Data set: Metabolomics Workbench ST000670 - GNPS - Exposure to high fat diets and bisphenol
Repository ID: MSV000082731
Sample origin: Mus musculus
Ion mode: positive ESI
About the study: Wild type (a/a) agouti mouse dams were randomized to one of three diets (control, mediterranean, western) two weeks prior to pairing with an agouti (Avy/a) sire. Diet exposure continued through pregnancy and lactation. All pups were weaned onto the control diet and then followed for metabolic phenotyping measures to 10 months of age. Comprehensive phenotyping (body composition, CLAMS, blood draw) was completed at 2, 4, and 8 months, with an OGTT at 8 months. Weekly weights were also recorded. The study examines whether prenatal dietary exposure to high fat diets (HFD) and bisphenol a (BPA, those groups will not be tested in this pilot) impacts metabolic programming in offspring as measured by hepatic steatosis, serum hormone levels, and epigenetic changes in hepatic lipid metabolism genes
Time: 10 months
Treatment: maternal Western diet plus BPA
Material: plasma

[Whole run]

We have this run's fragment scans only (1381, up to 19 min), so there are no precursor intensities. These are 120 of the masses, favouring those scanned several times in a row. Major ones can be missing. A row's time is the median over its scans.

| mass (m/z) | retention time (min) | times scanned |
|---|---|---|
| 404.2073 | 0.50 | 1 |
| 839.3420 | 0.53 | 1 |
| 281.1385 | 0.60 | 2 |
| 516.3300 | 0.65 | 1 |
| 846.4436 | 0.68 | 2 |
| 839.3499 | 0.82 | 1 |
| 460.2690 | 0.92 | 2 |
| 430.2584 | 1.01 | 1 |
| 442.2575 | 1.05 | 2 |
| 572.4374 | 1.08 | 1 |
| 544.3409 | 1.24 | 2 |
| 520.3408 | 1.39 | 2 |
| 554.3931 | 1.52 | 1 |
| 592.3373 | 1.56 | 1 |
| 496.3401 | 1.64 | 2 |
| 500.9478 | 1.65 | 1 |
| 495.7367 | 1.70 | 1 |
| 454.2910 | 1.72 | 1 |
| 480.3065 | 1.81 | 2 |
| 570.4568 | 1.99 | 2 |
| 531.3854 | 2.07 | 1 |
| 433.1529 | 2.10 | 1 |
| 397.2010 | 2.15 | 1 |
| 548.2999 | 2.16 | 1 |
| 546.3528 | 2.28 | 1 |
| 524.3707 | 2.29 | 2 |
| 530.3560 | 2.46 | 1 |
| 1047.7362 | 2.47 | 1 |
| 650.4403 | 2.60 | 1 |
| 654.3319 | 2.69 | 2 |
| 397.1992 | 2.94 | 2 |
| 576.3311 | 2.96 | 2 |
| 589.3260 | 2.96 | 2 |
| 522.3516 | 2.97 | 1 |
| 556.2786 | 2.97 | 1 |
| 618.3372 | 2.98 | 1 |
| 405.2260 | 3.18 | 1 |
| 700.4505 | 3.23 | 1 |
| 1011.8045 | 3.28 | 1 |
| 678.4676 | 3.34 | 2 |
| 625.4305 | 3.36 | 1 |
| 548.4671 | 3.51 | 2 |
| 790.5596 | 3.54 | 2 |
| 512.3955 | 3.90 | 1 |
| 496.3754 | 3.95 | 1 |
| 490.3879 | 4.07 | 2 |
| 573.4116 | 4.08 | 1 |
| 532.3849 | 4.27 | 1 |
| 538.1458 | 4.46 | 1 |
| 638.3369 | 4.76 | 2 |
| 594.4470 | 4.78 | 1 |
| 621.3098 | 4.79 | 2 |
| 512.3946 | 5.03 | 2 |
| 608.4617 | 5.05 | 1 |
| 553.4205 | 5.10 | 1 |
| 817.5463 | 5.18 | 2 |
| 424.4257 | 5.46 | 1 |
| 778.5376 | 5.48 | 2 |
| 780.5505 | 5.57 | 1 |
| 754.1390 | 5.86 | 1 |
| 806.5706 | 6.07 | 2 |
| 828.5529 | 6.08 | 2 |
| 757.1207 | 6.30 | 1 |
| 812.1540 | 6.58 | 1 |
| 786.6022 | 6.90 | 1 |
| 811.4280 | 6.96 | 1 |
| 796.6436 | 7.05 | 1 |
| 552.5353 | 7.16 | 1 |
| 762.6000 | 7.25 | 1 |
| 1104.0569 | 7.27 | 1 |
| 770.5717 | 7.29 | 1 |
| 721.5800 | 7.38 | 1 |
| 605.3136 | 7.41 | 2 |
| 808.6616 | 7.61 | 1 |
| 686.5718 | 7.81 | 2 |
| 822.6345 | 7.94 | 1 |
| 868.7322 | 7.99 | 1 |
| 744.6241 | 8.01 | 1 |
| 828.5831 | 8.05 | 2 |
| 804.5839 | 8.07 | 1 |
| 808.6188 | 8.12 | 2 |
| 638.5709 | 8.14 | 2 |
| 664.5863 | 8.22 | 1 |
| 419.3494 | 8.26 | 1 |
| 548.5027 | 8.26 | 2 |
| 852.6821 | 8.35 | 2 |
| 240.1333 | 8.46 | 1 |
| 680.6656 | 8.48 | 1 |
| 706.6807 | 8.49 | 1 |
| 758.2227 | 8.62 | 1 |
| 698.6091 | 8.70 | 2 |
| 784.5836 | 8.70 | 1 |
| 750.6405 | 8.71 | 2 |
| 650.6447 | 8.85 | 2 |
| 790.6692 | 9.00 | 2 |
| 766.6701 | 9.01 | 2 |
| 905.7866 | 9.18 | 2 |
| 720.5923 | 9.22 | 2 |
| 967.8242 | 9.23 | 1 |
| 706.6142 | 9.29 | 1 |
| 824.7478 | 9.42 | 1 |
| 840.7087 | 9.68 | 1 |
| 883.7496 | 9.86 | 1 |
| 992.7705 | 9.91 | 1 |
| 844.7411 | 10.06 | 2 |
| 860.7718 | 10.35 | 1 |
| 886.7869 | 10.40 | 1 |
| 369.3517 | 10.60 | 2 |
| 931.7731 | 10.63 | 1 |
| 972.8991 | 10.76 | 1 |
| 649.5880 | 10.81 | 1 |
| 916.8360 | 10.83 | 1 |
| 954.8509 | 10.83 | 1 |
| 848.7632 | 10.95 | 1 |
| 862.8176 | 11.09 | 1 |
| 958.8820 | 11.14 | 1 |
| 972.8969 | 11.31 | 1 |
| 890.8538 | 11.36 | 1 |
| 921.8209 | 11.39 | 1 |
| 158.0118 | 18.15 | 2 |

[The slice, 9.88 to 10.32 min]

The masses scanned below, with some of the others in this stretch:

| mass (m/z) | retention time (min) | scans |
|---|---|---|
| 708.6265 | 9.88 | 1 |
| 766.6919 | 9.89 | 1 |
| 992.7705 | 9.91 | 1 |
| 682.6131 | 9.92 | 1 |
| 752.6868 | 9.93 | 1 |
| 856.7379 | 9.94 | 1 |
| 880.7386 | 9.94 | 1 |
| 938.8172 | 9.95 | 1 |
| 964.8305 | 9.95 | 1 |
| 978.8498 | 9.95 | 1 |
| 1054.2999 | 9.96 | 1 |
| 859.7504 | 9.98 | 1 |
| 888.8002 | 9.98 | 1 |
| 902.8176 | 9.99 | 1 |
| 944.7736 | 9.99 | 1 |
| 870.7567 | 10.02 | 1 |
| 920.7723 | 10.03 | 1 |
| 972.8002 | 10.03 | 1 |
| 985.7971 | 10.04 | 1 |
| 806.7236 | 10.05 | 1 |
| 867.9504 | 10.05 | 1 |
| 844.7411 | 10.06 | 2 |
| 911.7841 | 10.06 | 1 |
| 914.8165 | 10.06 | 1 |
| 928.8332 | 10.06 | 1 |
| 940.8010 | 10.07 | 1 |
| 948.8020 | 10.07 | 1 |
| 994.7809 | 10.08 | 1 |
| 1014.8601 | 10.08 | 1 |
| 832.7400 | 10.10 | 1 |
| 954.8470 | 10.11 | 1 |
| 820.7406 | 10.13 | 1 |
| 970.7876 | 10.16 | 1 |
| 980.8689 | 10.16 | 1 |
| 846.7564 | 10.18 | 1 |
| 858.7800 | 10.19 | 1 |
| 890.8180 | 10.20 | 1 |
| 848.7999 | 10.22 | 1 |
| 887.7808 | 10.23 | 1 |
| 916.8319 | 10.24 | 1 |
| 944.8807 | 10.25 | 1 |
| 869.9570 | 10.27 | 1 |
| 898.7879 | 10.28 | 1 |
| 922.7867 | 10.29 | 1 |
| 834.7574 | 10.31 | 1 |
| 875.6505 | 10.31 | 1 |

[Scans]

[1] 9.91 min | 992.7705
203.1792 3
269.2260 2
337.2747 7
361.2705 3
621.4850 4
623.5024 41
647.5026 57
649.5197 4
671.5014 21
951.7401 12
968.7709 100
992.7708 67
Ion formula C65H102NO6+; adduct and structure open. Class: Glycerolipids.
Peaks:
  337.2747 = C21H37O3+
  621.4850 = C41H65O4+
  623.5024 = C41H67O4+
  647.5026 = C43H67O4+
  649.5197 = C43H69O4+
  671.5014 = C45H67O4+
  951.7401 = C63H99O6+ (C2H3N lost)
  992.7708 = precursor

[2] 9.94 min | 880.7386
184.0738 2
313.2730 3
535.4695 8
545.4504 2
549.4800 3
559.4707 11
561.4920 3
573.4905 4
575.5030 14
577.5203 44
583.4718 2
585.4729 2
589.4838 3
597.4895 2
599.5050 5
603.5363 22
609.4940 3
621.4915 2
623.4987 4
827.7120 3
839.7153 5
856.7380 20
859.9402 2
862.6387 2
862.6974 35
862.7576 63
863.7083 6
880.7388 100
Best ion formula, uncertain: C56H98NO6+.

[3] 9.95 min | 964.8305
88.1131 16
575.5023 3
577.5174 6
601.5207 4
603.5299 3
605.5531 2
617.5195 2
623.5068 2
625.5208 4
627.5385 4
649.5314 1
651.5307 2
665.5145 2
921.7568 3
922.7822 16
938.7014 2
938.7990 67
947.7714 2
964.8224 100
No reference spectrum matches. No formula scored well. Mass differences fit C3H6 to 922.7822. By mass alone: 88.1131 C5H14N+.

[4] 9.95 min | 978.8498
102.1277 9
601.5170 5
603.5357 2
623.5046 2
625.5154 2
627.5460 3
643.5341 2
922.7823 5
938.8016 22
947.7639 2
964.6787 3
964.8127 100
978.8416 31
Best ion formula, uncertain: C63H112NO6+. Some main peaks are unassigned, so the spectrum may be mixed.

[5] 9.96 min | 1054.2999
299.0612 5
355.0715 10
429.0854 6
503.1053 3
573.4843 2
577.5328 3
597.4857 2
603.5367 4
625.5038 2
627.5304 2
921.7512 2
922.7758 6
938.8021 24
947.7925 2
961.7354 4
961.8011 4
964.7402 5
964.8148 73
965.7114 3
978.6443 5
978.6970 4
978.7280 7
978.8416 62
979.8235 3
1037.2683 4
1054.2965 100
Likely siloxane background ion. A better scan would help confirm this.

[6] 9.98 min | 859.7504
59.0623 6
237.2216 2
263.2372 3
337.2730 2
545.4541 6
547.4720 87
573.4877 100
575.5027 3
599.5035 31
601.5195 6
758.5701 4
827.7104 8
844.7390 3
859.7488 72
Best ion formula, uncertain: C53H99N2O6+. This ion alone may not settle the call.

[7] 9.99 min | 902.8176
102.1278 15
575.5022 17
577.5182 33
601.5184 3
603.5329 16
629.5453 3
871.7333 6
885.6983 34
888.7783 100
Best ion formula, uncertain: C57H108NO6+.

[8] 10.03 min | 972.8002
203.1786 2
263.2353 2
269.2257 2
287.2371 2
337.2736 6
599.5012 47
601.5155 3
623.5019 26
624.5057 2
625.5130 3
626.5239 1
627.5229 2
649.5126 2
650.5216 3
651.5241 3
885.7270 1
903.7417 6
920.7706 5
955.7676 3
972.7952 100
C63H106NO6+; most likely C63H102O6 as [M+NH4]+. No structure assigned. Class: Glycerolipids.
Peaks:
  269.2257 = C20H29+
  287.2371 = C20H31O+
  337.2736 = C21H37O3+
  599.5012 = C39H67O4+
  601.5155 = C39H69O4+
  623.5019 = C41H67O4+
  903.7417 = C59H99O6+ (C4H7N lost)
  920.7706 = C59H102NO6+ (C4H4 lost)
  955.7676 = C63H103O6+ (NH3 lost)
  972.7952 = precursor

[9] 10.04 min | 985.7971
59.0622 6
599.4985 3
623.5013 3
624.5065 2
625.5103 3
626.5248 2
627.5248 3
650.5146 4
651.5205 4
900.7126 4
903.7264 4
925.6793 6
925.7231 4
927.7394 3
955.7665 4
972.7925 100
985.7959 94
Ion formula C63H105N2O6+; adduct and structure open. This ion alone may not settle the call.
Peaks:
  650.5146 = C42H68NO4+
  985.7959 = precursor

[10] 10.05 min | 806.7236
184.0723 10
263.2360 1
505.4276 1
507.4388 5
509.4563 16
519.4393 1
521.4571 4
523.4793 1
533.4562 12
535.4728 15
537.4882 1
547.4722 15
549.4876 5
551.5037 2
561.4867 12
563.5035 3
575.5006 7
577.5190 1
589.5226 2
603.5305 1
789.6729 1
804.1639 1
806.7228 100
Lipid: TG 47:2 (C50H92O6, [M+NH4]+).
Peaks:
  263.2360 = C18H31O+
  507.4388 = C32H59O4+
  509.4563 = C32H61O4+
  519.4393 = C33H59O4+
  521.4571 = C33H61O4+
  533.4562 = C34H61O4+
  535.4728 = C34H63O4+
  547.4722 = C35H63O4+
  549.4876 = C35H65O4+
  551.5037 = C35H67O4+
  561.4867 = C36H65O4+
  563.5035 = C36H67O4+
  575.5006 = C37H67O4+
  577.5190 = C37H69O4+
  589.5226 = C38H69O4+
  603.5305 = C39H71O4+
  806.7228 = precursor

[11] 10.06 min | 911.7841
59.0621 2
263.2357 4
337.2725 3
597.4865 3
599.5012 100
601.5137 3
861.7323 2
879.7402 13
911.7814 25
Best ion formula, uncertain: C57H103N2O6+. This ion alone may not settle the call.

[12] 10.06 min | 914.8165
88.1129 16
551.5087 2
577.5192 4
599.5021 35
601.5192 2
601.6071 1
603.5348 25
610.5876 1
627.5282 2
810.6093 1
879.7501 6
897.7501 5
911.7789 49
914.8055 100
Best ion formula, uncertain: C58H108NO6+.
Peaks:
  577.5192 = C37H69O4+
  599.5021 = C39H67O4+
  601.5192 = C39H69O4+
  603.5348 = C39H71O4+

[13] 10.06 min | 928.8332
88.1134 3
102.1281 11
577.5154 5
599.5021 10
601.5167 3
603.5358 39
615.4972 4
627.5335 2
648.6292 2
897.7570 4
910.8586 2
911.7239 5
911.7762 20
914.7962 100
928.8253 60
Ion formula C59H110NO6+; adduct and structure open. A better scan would help confirm this.

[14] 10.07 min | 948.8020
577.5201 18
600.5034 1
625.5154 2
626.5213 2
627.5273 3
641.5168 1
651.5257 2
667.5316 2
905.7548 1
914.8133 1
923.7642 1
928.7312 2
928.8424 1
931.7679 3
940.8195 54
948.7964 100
Best ion formula, uncertain: C61H106NO6+. A better scan would help confirm this.

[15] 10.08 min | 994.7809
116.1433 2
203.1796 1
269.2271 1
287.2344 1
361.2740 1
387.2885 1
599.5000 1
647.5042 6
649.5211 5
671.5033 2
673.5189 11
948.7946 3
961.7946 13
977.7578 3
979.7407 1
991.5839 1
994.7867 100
Ion formula C65H104NO6+; adduct and structure open. Class: Glycerolipids.
Peaks:
  203.1796 = C15H23+
  269.2271 = C20H29+
  361.2740 = C23H37O3+
  387.2885 = C25H39O3+
  599.5000 = C39H67O4+
  647.5042 = C43H67O4+
  649.5211 = C43H69O4+
  671.5033 = C45H67O4+
  673.5189 = C45H69O4+
  977.7578 = C65H101O6+ (NH3 lost)
  994.7867 = precursor

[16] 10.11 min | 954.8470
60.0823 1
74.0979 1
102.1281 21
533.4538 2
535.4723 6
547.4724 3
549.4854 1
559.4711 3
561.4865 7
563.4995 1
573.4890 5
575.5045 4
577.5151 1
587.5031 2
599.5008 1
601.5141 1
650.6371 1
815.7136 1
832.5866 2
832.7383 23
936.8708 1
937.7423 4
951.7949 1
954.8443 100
Best ion formula, uncertain: C61H112NO6+. Class: Glycerolipids.
Peaks:
  533.4538 = C34H61O4+
  535.4723 = C34H63O4+
  547.4724 = C35H63O4+
  549.4854 = C35H65O4+
  559.4711 = C36H63O4+
  561.4865 = C36H65O4+
  573.4890 = C37H65O4+
  575.5045 = C37H67O4+
  587.5031 = C38H67O4+
  815.7136 = C52H95O6+
  832.7383 = C52H98NO6+
  954.8443 = precursor

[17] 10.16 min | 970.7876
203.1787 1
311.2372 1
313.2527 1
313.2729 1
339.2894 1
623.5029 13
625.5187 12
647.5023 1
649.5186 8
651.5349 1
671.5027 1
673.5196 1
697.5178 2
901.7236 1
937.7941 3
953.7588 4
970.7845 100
Ion formula C63H104NO6+; adduct and structure open. Class: Glycerolipids.
Peaks:
  311.2372 = C22H31O+
  313.2527 = C22H33O+
  313.2729 = C19H37O3+
  339.2894 = C21H39O3+
  623.5029 = C41H67O4+
  625.5187 = C41H69O4+
  647.5023 = C43H67O4+
  649.5186 = C43H69O4+
  651.5349 = C43H71O4+
  671.5027 = C45H67O4+
  673.5196 = C45H69O4+
  697.5178 = C47H69O4+
  901.7236 = C59H97O6+ (C4H7N lost)
  953.7588 = C63H101O6+ (NH3 lost)
  970.7845 = precursor

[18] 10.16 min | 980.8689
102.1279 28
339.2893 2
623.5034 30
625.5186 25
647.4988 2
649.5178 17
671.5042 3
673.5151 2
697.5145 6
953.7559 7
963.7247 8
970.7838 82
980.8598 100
Best ion formula, uncertain: C63H114NO6+. A better scan would help confirm this.

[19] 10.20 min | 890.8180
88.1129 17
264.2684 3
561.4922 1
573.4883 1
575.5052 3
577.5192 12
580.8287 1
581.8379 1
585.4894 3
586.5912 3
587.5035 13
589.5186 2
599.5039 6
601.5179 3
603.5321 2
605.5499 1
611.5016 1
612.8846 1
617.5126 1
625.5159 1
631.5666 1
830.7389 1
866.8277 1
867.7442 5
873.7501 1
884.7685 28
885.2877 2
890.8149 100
Best ion formula, uncertain: C56H108NO6+. A better scan would help confirm this.

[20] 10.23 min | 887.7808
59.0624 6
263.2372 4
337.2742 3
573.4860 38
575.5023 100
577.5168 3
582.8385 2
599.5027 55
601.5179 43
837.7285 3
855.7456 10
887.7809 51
Ion formula C55H103N2O6+; adduct and structure open. This ion alone may not settle the call.
Peaks:
  263.2372 = C18H31O+
  887.7809 = precursor

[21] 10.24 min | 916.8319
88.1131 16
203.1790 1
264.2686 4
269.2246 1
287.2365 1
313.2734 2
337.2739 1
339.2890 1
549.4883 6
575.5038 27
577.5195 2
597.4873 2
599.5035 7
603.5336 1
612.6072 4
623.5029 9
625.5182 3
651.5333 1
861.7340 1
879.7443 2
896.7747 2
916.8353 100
Best ion formula, uncertain: C58H110NO6+.
Peaks:
  264.2686 = C18H34N+
  313.2734 = C19H37O3+
  337.2739 = C21H37O3+
  549.4883 = C35H65O4+
  575.5038 = C37H67O4+
  577.5195 = C37H69O4+
  603.5336 = C39H71O4+
  612.6072 = C42H78NO+
  916.8353 = precursor

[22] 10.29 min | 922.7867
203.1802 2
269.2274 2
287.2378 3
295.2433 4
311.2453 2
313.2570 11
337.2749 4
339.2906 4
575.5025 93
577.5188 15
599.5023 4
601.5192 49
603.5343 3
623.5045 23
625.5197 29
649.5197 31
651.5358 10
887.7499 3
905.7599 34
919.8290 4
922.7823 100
[M+NH4]+ of TG 56:7, C59H100O6 (rule-based lipid annotation).
Peaks:
  295.2433 = C22H31+
  337.2749 = C21H37O3+
  339.2906 = C21H39O3+
  575.5025 = C37H67O4+
  577.5188 = C37H69O4+
  599.5023 = C39H67O4+
  601.5192 = C39H69O4+
  623.5045 = C41H67O4+
  625.5197 = C41H69O4+
  649.5197 = C43H69O4+
  651.5358 = C43H71O4+
  905.7599 = C59H101O6+ (NH3 lost)
  922.7823 = precursor

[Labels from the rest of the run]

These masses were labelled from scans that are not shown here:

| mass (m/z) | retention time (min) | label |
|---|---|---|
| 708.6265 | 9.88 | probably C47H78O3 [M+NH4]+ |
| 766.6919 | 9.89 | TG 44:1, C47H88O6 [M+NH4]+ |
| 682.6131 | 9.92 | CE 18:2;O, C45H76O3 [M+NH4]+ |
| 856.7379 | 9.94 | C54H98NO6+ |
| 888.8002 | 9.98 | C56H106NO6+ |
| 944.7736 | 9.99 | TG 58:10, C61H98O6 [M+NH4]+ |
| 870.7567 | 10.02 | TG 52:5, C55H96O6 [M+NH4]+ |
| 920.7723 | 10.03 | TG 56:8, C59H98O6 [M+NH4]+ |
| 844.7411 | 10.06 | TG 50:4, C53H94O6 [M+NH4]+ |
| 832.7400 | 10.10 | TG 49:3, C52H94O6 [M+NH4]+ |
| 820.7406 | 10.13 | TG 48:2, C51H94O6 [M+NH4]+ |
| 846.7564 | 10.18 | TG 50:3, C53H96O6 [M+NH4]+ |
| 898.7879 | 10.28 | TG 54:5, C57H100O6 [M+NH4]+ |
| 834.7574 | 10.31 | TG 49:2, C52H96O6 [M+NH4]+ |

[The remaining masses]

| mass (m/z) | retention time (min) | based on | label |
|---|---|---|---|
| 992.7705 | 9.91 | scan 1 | C65H102NO6+ |
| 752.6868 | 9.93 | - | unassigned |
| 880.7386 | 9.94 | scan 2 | tentatively C56H98NO6+ |
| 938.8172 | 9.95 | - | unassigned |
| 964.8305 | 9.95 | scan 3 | unassigned |
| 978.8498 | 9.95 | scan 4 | tentatively C63H112NO6+ (the spectrum may be mixed) |
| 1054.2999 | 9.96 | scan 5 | probably a siloxane background ion |
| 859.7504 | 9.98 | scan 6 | tentatively C53H99N2O6+ |
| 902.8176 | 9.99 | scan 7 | tentatively C57H108NO6+ |
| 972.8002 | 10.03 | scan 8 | probably C63H102O6 [M+NH4]+ |
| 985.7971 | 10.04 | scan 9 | probably C63H105N2O6+ |
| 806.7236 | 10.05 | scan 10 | TG 47:2, C50H92O6 [M+NH4]+ |
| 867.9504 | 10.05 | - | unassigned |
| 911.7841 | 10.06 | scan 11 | tentatively C57H103N2O6+ |
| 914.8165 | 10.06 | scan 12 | tentatively C58H108NO6+ |
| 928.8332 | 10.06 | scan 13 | probably C59H110NO6+ |
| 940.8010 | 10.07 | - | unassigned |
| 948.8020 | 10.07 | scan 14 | tentatively C61H106NO6+ |
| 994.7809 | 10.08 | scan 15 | C65H104NO6+ |
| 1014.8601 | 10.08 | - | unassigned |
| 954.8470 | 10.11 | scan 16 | tentatively C61H112NO6+ |
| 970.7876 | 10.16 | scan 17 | C63H104NO6+ |
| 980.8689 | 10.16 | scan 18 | tentatively C63H114NO6+ |
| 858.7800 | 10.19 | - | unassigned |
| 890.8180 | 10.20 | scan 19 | tentatively C56H108NO6+ |
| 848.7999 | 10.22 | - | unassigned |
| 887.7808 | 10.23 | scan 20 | probably C55H103N2O6+ |
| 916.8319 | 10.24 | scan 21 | tentatively C58H110NO6+ |
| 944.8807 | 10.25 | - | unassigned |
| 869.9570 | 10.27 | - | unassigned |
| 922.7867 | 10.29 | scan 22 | TG 56:7, C59H100O6 [M+NH4]+ |
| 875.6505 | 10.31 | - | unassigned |